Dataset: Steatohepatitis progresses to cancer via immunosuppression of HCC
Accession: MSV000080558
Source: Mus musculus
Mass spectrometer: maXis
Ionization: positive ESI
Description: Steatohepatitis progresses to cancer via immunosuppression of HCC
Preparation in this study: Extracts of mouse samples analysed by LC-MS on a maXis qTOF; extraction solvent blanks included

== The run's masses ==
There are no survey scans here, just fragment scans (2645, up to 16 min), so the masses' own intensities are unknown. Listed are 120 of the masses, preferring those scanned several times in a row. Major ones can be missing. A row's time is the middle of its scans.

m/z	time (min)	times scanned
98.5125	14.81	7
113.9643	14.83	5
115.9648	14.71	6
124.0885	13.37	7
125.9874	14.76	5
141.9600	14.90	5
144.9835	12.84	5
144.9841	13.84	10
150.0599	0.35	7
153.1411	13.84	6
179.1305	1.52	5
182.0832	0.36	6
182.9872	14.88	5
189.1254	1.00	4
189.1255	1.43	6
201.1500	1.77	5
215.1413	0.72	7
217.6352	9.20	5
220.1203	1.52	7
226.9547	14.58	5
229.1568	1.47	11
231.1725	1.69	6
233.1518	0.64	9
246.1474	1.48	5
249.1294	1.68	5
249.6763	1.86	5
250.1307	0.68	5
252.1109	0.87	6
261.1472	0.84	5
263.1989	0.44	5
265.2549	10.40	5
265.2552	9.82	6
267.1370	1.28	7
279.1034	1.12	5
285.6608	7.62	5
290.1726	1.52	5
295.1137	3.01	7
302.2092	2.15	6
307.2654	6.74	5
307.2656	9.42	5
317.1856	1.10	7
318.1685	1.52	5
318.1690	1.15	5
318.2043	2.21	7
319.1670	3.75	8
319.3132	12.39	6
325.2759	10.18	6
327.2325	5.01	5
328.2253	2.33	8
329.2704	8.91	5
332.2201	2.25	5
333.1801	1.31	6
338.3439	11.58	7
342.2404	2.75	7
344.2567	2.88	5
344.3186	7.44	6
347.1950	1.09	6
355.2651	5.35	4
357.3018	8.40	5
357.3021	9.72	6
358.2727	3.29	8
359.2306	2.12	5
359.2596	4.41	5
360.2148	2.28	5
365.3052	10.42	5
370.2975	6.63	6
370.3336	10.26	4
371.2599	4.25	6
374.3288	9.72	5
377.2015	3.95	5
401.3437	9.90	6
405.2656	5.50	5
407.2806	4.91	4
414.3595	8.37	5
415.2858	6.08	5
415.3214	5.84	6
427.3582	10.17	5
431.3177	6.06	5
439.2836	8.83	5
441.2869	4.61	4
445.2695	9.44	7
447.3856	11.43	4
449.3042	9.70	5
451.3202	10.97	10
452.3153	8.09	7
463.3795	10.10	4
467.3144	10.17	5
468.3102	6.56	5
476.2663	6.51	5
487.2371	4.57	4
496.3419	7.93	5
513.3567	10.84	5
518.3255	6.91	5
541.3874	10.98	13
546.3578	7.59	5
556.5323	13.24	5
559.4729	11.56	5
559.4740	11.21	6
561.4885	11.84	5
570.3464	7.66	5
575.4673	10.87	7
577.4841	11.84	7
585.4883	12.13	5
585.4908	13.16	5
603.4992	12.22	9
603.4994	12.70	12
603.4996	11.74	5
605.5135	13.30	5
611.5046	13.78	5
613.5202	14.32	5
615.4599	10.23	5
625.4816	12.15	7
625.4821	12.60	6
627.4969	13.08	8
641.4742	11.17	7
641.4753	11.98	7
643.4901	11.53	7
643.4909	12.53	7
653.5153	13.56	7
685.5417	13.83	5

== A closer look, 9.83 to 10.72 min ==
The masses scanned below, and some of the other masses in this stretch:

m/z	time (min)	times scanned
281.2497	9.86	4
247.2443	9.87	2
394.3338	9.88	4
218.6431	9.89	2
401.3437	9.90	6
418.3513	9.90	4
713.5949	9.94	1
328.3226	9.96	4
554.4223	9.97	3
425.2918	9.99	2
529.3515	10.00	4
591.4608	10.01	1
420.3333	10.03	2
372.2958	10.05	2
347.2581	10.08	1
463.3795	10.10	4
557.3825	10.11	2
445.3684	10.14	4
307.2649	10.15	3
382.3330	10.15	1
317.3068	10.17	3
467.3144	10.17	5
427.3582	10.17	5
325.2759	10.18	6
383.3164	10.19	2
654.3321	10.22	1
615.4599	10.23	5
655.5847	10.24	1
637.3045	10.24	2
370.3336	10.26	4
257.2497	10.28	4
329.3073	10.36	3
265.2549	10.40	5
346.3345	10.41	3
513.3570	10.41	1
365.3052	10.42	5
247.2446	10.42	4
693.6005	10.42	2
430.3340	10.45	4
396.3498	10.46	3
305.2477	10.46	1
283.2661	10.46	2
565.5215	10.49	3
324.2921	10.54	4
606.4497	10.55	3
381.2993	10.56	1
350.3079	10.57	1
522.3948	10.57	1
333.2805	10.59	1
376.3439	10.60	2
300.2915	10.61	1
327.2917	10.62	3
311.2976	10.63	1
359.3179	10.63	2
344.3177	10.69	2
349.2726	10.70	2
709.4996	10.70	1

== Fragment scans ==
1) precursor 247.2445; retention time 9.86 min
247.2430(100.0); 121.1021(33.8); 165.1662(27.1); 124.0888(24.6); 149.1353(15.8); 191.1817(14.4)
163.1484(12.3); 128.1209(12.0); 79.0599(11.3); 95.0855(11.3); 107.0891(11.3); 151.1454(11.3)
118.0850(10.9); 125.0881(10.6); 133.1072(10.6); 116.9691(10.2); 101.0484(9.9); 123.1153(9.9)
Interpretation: Tentative composition C18H31+.

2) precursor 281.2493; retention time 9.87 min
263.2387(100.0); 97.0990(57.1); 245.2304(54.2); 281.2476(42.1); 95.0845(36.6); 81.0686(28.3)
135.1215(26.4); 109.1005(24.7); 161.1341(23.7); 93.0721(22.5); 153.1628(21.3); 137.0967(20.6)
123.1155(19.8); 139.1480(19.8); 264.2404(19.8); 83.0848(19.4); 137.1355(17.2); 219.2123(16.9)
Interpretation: Ion formula C18H33O2+; adduct and structure open. Estimated probability 1.00.
Peak assignments:
  83.0848 = C6H11+
  93.0721 = C7H9+
  95.0845 = C7H11+
  109.1005 = C8H13+
  137.0967 = C9H13O+
  139.1480 = C10H19+
  219.2123 = C16H27+ (C2H6O2 lost)
  245.2304 = C18H29+ (2 H2O lost)
  263.2387 = C18H31O+ (H2O lost)
  281.2476 = precursor

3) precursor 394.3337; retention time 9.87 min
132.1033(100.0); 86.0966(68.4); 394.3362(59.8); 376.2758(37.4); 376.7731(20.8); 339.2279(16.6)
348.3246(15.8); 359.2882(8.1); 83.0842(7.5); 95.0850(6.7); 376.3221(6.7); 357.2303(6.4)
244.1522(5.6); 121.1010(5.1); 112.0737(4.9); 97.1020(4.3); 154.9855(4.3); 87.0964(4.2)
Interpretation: Likely the lipid FA 18:2 amide of leucine (C24H43NO3, [M+H]+). Estimated probability 0.75.
Peak assignments:
  86.0966 = C5H12N+
  95.0850 = C7H11+
  97.1020 = C7H13+
  121.1010 = C9H13+
  132.1033 = C6H14NO2+
  376.3221 = C24H42NO2+ (H2O lost)
  394.3362 = precursor

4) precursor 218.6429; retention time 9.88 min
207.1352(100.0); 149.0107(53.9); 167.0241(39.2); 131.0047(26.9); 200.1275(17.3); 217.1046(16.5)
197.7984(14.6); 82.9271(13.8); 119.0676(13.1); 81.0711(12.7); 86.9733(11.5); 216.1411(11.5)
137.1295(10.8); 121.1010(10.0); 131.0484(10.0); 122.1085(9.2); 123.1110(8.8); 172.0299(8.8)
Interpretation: Unassigned.

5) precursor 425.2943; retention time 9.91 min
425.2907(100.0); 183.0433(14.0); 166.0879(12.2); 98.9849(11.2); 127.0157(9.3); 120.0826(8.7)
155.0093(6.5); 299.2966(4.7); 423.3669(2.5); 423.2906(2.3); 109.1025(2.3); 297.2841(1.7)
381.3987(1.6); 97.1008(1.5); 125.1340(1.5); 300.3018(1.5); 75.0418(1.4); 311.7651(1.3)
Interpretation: By mass alone: 125.1340 C9H17+, 109.1025 C8H13+, 97.1008 C7H13+.

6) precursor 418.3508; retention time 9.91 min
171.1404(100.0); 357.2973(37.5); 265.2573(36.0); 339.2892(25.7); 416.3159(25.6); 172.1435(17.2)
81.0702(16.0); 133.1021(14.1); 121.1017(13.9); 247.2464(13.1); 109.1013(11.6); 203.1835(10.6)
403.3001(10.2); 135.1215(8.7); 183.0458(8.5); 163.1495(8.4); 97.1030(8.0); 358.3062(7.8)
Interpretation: By mass alone: 163.1495 C12H19+, 97.1030 C7H13+.

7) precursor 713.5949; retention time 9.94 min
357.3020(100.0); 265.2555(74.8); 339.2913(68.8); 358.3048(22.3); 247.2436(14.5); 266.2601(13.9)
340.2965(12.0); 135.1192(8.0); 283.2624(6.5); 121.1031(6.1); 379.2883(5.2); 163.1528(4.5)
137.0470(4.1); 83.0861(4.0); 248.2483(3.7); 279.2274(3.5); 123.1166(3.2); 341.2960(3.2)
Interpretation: Ion formula C42H81O8+; adduct and structure open. Estimated probability 0.99. Class: Glycerolipids.
Peak assignments:
  83.0861 = C6H11+
  121.1031 = C9H13+
  135.1192 = C10H15+
  137.0470 = C4H9O5+
  247.2436 = C18H31+
  265.2555 = C18H33O+
  283.2624 = C18H35O2+
  339.2913 = C21H39O3+
  357.3020 = C21H41O4+
  379.2883 = C23H39O4+

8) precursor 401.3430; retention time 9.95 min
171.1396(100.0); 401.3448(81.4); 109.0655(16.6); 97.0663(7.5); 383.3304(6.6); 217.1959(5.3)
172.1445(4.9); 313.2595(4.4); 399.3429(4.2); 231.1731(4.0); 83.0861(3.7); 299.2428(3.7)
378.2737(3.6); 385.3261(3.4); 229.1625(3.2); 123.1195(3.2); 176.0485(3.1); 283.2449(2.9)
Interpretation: Tentative composition C27H45O2+. Estimated probability 0.86. Class: Steroids and steroid derivatives.
Ranked candidates for C27H44O2 [M+H]+:
  alfacalcidol, C=C1C(=CC=C2CCCC3(C)C2CCC3C(C)CCCC(C)C)CC(O)CC1O: 0.33
  cholesta-5,7-dien-3beta,25-diol, CC(CCCC(C)(C)O)C1CCC2C3=CC=C4CC(O)CCC4(C)C3CCC21C: 0.07
  cholesta-5,7-dien-3beta,24S-diol, CC(C)C(O)CCC(C)C1CCC2C3=CC=C4CC(O)CCC4(C)C3CCC21C: 0.04
  something else: 0.56
Peak assignments:
  97.0663 = C6H9O+
  109.0655 = C7H9O+
  171.1396 = C10H19O2+
  217.1959 = C16H25+
  383.3304 = C27H43O+ (H2O lost)
  401.3448 = precursor

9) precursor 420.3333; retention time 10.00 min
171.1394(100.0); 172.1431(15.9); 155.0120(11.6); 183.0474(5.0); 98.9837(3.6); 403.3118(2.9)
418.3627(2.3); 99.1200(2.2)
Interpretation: Tentatively Triethylene glycol bis(2-ethylhexanoate), CCCCC(CC)C(=O)OCCOCCOCCOC(=O)C(CC)CCCC or a related isomer (C22H42O6, [M+NH4]+). A better scan would help confirm this. Estimated probability 0.69.
Ranked candidates for C22H42O6 [M+NH4]+:
  Triethylene glycol bis(2-ethylhexanoate), CCCCC(CC)C(=O)OCCOCCOCCOC(=O)C(CC)CCCC: 0.27
  something else: 0.73
Peak assignments:
  171.1394 = C10H19O2+

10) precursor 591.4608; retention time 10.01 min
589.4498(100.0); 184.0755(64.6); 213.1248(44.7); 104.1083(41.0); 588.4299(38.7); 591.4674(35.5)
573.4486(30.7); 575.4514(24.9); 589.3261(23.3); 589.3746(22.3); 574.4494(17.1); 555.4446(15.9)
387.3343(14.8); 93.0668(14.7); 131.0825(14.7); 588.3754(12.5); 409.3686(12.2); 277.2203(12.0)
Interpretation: Neutral losses: H2O to 573.4486. By mass alone: 104.1083 C5H14NO+. Commonly read as 104.1083 (choline), though other structures fit. Candidate ion formulas, none certain: C31H63N2O8+ 0.33.

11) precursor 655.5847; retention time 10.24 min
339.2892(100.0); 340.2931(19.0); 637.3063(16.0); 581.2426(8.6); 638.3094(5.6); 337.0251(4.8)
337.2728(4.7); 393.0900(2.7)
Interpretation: Ion formula C38H80NaO6+; adduct and structure open. Estimated probability 0.94.

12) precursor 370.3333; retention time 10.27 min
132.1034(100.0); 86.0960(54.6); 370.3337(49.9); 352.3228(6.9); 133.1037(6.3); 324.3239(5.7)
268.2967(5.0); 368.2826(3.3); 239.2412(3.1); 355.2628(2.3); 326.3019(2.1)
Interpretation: C22H44NO3+; most likely C22H43NO3 as [M+H]+. No structure assigned. Estimated probability 0.96. Class: Carboxylic acids and derivatives.
Ranked candidates for C22H43NO3 [M+H]+:
  Leu-C16:0, CCCCCCCCCCCCCCCC(=O)NC(CC(C)C)C(=O)O: 0.39
  N-Palmitoyl isoleucine, CCCCCCCCCCCCCCCC(=O)NC(C(=O)O)C(C)CC: 0.15
  something else: 0.46
Peak assignments:
  86.0960 = C5H12N+
  132.1034 = C6H14NO2+
  352.3228 = C22H42NO2+ (H2O lost)
  370.3337 = precursor

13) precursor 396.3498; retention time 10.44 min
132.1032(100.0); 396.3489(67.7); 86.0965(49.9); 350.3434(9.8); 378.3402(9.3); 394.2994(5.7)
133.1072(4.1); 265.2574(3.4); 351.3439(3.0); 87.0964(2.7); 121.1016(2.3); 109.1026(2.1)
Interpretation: Level 3: C24H45NO3 | [M+H]+ | FA 18:1 amide of leucine or isomer. The chain is known only by its carbons and double bonds.
Peak assignments:
  86.0965 = C5H12N+
  109.1026 = C8H13+
  121.1016 = C9H13+
  132.1032 = C6H14NO2+
  350.3434 = C23H44NO+ (CH2O2 lost)
  396.3489 = precursor

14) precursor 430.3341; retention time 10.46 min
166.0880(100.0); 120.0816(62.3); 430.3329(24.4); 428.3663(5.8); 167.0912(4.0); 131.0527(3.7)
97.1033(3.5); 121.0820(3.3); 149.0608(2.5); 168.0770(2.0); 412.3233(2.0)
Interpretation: C27H44NO3+; most likely C27H43NO3 as [M+H]+. No structure assigned. Estimated probability 0.95. Class: Carboxylic acids and derivatives.
Peak assignments:
  120.0816 = C8H10N+
  166.0880 = C9H12NO2+
  430.3329 = precursor

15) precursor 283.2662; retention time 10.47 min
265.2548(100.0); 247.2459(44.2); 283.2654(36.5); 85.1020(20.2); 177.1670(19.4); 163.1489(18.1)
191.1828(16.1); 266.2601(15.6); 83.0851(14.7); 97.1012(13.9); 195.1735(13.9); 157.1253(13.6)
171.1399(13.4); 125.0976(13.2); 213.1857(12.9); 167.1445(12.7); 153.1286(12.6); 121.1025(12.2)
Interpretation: Ion formula C18H35O2+; adduct and structure open. Estimated probability 1.00.
Peak assignments:
  83.0851 = C6H11+
  85.1020 = C6H13+
  97.1012 = C7H13+
  121.1025 = C9H13+
  125.0976 = C8H13O+
  153.1286 = C10H17O+
  167.1445 = C11H19O+
  171.1399 = C10H19O2+
  213.1857 = C13H25O2+ (C5H10 lost)
  247.2459 = C18H31+ (2 H2O lost)
  265.2548 = C18H33O+ (H2O lost)
  283.2654 = precursor

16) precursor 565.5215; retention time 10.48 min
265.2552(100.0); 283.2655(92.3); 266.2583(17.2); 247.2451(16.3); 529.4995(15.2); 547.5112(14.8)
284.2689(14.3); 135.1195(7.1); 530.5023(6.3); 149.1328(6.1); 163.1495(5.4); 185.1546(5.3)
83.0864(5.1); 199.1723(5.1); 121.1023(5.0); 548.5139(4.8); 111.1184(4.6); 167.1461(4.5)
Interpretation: Ion formula C36H69O4+; adduct and structure open. Estimated probability 1.00. Class: Fatty Acyls.
Peak assignments:
  83.0864 = C6H11+
  111.1184 = C8H15+
  121.1023 = C9H13+
  149.1328 = C11H17+
  163.1495 = C12H19+
  185.1546 = C11H21O2+
  199.1723 = C12H23O2+
  247.2451 = C18H31+
  265.2552 = C18H33O+
  283.2655 = C18H35O2+
  529.4995 = C36H65O2+ (2 H2O lost)
  547.5112 = C36H67O3+ (H2O lost)

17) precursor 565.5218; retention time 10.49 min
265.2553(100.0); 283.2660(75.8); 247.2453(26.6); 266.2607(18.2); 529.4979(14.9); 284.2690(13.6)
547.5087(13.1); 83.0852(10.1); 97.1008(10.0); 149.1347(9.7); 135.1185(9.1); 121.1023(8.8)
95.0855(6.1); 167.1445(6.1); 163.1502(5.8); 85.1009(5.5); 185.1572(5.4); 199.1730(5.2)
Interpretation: Ion formula C36H69O4+; adduct and structure open. Estimated probability 1.00.
Peak assignments:
  83.0852 = C6H11+
  85.1009 = C6H13+
  95.0855 = C7H11+
  97.1008 = C7H13+
  121.1023 = C9H13+
  135.1185 = C10H15+
  149.1347 = C11H17+
  163.1502 = C12H19+
  167.1445 = C11H19O+
  247.2453 = C18H31+
  265.2553 = C18H33O+
  283.2660 = C18H35O2+
  529.4979 = C36H65O2+ (2 H2O lost)
  547.5087 = C36H67O3+ (H2O lost)

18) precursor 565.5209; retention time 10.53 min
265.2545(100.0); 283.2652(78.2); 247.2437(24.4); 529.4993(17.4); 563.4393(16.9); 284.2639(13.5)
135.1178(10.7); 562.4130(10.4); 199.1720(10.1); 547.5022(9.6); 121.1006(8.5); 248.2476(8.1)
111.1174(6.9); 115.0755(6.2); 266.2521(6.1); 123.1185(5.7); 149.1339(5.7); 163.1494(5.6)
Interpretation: Ion formula C36H69O4+; adduct and structure open. Estimated probability 1.00. Class: Fatty Acyls.
Peak assignments:
  111.1174 = C8H15+
  115.0755 = C6H11O2+
  121.1006 = C9H13+
  123.1185 = C9H15+
  135.1178 = C10H15+
  149.1339 = C11H17+
  163.1494 = C12H19+
  199.1720 = C12H23O2+
  247.2437 = C18H31+
  265.2545 = C18H33O+
  283.2652 = C18H35O2+
  529.4993 = C36H65O2+ (2 H2O lost)

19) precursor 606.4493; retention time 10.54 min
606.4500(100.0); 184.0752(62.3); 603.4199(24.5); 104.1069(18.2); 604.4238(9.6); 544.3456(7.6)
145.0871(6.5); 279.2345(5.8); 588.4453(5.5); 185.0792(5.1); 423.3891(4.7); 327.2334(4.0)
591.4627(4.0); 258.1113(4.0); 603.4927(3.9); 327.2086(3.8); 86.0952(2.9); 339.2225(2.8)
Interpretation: Likely the lipid LPC 24:1 (C32H64NO7P, [M+H]+). Estimated probability 0.75.
Peak assignments:
  104.1069 = C5H14NO+
  145.0871 = C7H13O3+
  258.1113 = C8H21NO6P+
  279.2345 = C18H31O2+
  327.2086 = C18H32O3P+
  588.4453 = C32H63NO6P+ (H2O lost)
  606.4500 = precursor

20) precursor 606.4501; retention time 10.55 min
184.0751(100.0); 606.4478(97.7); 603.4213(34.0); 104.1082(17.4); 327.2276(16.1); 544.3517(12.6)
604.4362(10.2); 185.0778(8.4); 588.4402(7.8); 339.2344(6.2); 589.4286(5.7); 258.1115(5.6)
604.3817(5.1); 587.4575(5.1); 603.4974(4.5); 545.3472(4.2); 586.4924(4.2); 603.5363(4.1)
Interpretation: LPC 24:1, C32H64NO7P, [M+H]+; lysophosphatidylcholine by its class-specific fragments.
Peak assignments:
  104.1082 = C5H14NO+
  339.2344 = C16H36O5P+
  588.4402 = C32H63NO6P+ (H2O lost)
  589.4286 = C32H62O7P+ (NH3 lost)
  606.4478 = precursor

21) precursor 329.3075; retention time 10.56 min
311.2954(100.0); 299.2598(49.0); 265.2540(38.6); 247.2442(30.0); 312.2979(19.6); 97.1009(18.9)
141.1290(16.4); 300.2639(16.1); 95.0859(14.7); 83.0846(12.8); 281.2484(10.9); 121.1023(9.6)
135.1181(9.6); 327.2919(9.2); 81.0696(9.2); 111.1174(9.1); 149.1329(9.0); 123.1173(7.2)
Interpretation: C20H41O3+; most likely C20H40O3 as [M+H]+. No structure assigned. Estimated probability 0.97. Class: Fatty Acyls.
Peak assignments:
  81.0696 = C6H9+
  83.0846 = C6H11+
  95.0859 = C7H11+
  97.1009 = C7H13+
  111.1174 = C8H15+
  121.1023 = C9H13+
  123.1173 = C9H15+
  135.1181 = C10H15+
  141.1290 = C9H17O+
  149.1329 = C11H17+
  247.2442 = C18H31+
  265.2540 = C18H33O+
  281.2484 = C18H33O2+
  299.2598 = C18H35O3+ (C2H6 lost)
  311.2954 = C20H39O2+ (H2O lost)

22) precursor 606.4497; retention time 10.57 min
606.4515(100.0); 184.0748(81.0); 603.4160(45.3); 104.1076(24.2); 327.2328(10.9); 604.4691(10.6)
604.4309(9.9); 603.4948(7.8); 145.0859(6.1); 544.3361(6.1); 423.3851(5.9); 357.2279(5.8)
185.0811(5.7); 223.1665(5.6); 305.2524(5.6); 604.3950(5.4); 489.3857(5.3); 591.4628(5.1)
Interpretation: Fragments are those of a lysophosphatidylcholine. Mass fits LPC 24:1, C32H64NO7P, as [M+H]+.
Peak assignments:
  104.1076 = C5H14NO+
  145.0859 = C7H13O3+
  184.0748 = C5H15NO4P+
  305.2524 = C20H33O2+
  423.3851 = C27H51O3+
  606.4515 = precursor

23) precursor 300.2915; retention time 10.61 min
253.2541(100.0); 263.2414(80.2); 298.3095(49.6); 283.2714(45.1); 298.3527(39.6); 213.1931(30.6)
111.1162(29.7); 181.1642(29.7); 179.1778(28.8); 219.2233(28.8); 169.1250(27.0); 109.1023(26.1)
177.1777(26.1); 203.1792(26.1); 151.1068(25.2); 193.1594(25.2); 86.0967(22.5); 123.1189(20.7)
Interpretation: Ion formula C18H38NO2+; adduct and structure open.

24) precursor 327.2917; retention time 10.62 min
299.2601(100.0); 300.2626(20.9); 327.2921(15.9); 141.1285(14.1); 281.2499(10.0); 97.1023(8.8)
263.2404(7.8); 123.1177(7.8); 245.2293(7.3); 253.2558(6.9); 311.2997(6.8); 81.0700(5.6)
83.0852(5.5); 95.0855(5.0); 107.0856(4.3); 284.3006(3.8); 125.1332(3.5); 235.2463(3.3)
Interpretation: C20H39O3+; most likely C20H38O3 as [M+H]+. No structure assigned. Estimated probability 0.98.
Ranked candidates for C20H38O3 [M+H]+:
  ethyl 10-oxooctadecanoate, CCCCCCCCC(=O)CCCCCCCCC(=O)OCC: 0.25
  something else: 0.75
Peak assignments:
  81.0700 = C6H9+
  83.0852 = C6H11+
  95.0855 = C7H11+
  97.1023 = C7H13+
  107.0856 = C8H11+
  123.1177 = C9H15+
  141.1285 = C9H17O+
  245.2293 = C18H29+
  253.2558 = C17H33O+ (C3H6O2 lost)
  263.2404 = C18H31O+
  281.2499 = C18H33O2+ (C2H6O lost)
  299.2601 = C18H35O3+ (C2H4 lost)
  327.2921 = precursor

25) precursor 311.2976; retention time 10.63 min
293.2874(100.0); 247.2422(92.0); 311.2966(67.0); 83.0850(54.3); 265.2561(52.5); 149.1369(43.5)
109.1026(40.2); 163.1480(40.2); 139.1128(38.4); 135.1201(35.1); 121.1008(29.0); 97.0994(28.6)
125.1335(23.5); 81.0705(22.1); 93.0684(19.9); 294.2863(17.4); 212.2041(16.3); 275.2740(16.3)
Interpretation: Ion formula C20H39O2+; adduct and structure open. Estimated probability 0.98.
Peak assignments:
  81.0705 = C6H9+
  83.0850 = C6H11+
  109.1026 = C8H13+
  121.1008 = C9H13+
  125.1335 = C9H17+
  139.1128 = C9H15O+
  163.1480 = C12H19+
  247.2422 = C18H31+
  265.2561 = C18H33O+ (C2H6O lost)
  275.2740 = C20H35+ (2 H2O lost)
  293.2874 = C20H37O+ (H2O lost)
  311.2966 = precursor

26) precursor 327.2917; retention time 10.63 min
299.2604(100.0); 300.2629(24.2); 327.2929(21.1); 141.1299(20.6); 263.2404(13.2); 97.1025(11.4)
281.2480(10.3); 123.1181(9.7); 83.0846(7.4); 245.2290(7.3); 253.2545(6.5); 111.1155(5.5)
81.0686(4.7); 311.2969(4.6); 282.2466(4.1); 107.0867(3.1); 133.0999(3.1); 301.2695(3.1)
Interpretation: C20H39O3+; most likely C20H38O3 as [M+H]+. No structure assigned. Estimated probability 0.98.
Ranked candidates for C20H38O3 [M+H]+:
  ethyl 10-oxooctadecanoate, CCCCCCCCC(=O)CCCCCCCCC(=O)OCC: 0.25
  something else: 0.75
Peak assignments:
  83.0846 = C6H11+
  97.1025 = C7H13+
  123.1181 = C9H15+
  141.1299 = C9H17O+
  245.2290 = C18H29+
  253.2545 = C17H33O+ (C3H6O2 lost)
  263.2404 = C18H31O+
  281.2480 = C18H33O2+ (C2H6O lost)
  299.2604 = C18H35O3+ (C2H4 lost)
  327.2929 = precursor

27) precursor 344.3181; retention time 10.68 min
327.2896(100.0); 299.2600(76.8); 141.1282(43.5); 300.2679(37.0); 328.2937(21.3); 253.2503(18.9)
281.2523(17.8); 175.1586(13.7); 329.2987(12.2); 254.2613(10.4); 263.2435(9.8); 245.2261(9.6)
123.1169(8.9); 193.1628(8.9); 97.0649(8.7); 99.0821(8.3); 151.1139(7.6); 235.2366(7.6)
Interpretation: Comes out with scan 24, and together they fit one molecule, C20H38O3, as [M+H]+ there and [M+NH4]+ here. The ion is then C20H42NO3+.
Ranked candidates for C20H38O3 [M+NH4]+:
  ethyl 10-oxooctadecanoate, CCCCCCCCC(=O)CCCCCCCCC(=O)OCC: 0.15
  something else: 0.85
Peak assignments:
  97.0649 = C6H9O+
  99.0821 = C6H11O+
  123.1169 = C9H15+
  141.1282 = C9H17O+
  151.1139 = C10H15O+
  245.2261 = C18H29+
  281.2523 = C18H33O2+
  299.2600 = C18H35O3+ (C2H7N lost)
  327.2896 = C20H39O3+ (NH3 lost)

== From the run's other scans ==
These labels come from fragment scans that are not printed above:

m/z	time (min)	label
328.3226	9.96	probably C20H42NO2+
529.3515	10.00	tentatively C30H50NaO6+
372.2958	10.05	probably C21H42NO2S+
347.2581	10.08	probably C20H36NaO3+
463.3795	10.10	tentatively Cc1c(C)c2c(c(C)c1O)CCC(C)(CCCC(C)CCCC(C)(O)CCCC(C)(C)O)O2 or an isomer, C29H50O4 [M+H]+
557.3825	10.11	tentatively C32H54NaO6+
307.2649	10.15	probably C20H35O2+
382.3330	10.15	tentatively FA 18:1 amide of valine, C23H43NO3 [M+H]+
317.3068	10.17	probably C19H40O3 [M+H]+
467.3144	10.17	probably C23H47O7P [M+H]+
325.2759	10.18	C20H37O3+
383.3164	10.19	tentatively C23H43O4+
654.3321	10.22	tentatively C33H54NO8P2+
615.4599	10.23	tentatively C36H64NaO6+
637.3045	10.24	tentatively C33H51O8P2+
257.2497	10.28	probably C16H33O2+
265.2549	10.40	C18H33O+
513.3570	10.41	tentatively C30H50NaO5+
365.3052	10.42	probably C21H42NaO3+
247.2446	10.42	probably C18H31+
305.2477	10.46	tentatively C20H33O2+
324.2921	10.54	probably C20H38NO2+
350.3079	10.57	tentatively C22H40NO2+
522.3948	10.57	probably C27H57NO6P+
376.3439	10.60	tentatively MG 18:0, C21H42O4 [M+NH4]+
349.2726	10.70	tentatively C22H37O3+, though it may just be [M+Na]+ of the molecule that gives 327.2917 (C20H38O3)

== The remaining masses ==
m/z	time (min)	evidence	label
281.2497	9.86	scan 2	C18H33O2+
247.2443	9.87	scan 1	tentatively C18H31+
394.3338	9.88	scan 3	likely FA 18:2 amide of leucine, C24H43NO3 [M+H]+
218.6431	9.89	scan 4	not assigned
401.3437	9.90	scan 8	tentatively C27H45O2+
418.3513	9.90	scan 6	not assigned
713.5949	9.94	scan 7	C42H81O8+
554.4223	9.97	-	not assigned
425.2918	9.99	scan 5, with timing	probably [M+Na]+ of the molecule that gives 420.3333 (tentatively Triethylene glycol bis(2-ethylhexanoate) or an isomer), usually a lab contaminant
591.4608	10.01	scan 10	not assigned
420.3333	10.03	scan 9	tentatively Triethylene glycol bis(2-ethylhexanoate) or an isomer, C22H42O6 [M+NH4]+, usually a lab contaminant
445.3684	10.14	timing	probably [M+H-H2O]+ of the molecule that gives 463.3795 (C29H50O4)
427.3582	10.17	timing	probably [M+H-2H2O]+ of the molecule that gives 463.3795 (C29H50O4)
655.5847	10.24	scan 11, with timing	probably [2M+Na]+ of the molecule that gives 317.3068 (C19H40O3)
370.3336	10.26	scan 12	probably C22H43NO3 [M+H]+
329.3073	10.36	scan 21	probably C20H40O3 [M+H]+
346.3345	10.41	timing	probably [M+NH4]+ of the molecule that gives 329.3073 (C20H40O3)
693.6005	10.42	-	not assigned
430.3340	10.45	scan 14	probably C27H43NO3 [M+H]+
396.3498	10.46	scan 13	tentatively FA 18:1 amide of leucine or an isomer, C24H45NO3 [M+H]+
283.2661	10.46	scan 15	C18H35O2+
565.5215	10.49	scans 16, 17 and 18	C36H69O4+
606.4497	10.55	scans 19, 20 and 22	likely LPC 24:1, C32H64NO7P [M+H]+
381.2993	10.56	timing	probably [M+Na]+ of the molecule that gives 376.3439 (tentatively MG 18:0)
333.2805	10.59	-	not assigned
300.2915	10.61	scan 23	probably C18H38NO2+
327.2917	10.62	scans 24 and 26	probably C20H38O3 [M+H]+
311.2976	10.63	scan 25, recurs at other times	C20H39O2+ (perhaps background, or a peak's tail)
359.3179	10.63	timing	probably [M+H]+ of the molecule that gives 376.3439 (tentatively MG 18:0)
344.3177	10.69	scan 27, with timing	probably [M+NH4]+ of the molecule that gives 327.2917 (C20H38O3)
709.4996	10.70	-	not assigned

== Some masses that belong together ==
- At 10.03 min, 2 masses probably come from one molecule, tentatively Triethylene glycol bis(2-ethylhexanoate) or an isomer (C22H42O6), usually a lab contaminant: 420.3333 [M+NH4]+ and 425.2918 [M+Na]+.
- At 10.10 min, 3 masses probably come from one molecule, tentatively Cc1c(C)c2c(c(C)c1O)CCC(C)(CCCC(C)CCCC(C)(O)CCCC(C)(C)O)O2 or an isomer (C29H50O4): 463.3795 [M+H]+, 445.3684 [M+H-H2O]+ and 427.3582 [M+H-2H2O]+.
- At 10.17 min, 2 masses probably come from one molecule, C19H40O3: 317.3068 [M+H]+ and 655.5847 [2M+Na]+.
- At 10.36 min, 2 masses probably come from one molecule, C20H40O3: 329.3073 [M+H]+ and 346.3345 [M+NH4]+.
- At 10.60 min, 3 masses probably come from one molecule, tentatively MG 18:0 (C21H42O4): 376.3439 [M+NH4]+, 359.3179 [M+H]+ and 381.2993 [M+Na]+.
- At 10.62 min, 2 masses probably come from one molecule, C20H38O3: 327.2917 [M+H]+ and 344.3177 [M+NH4]+.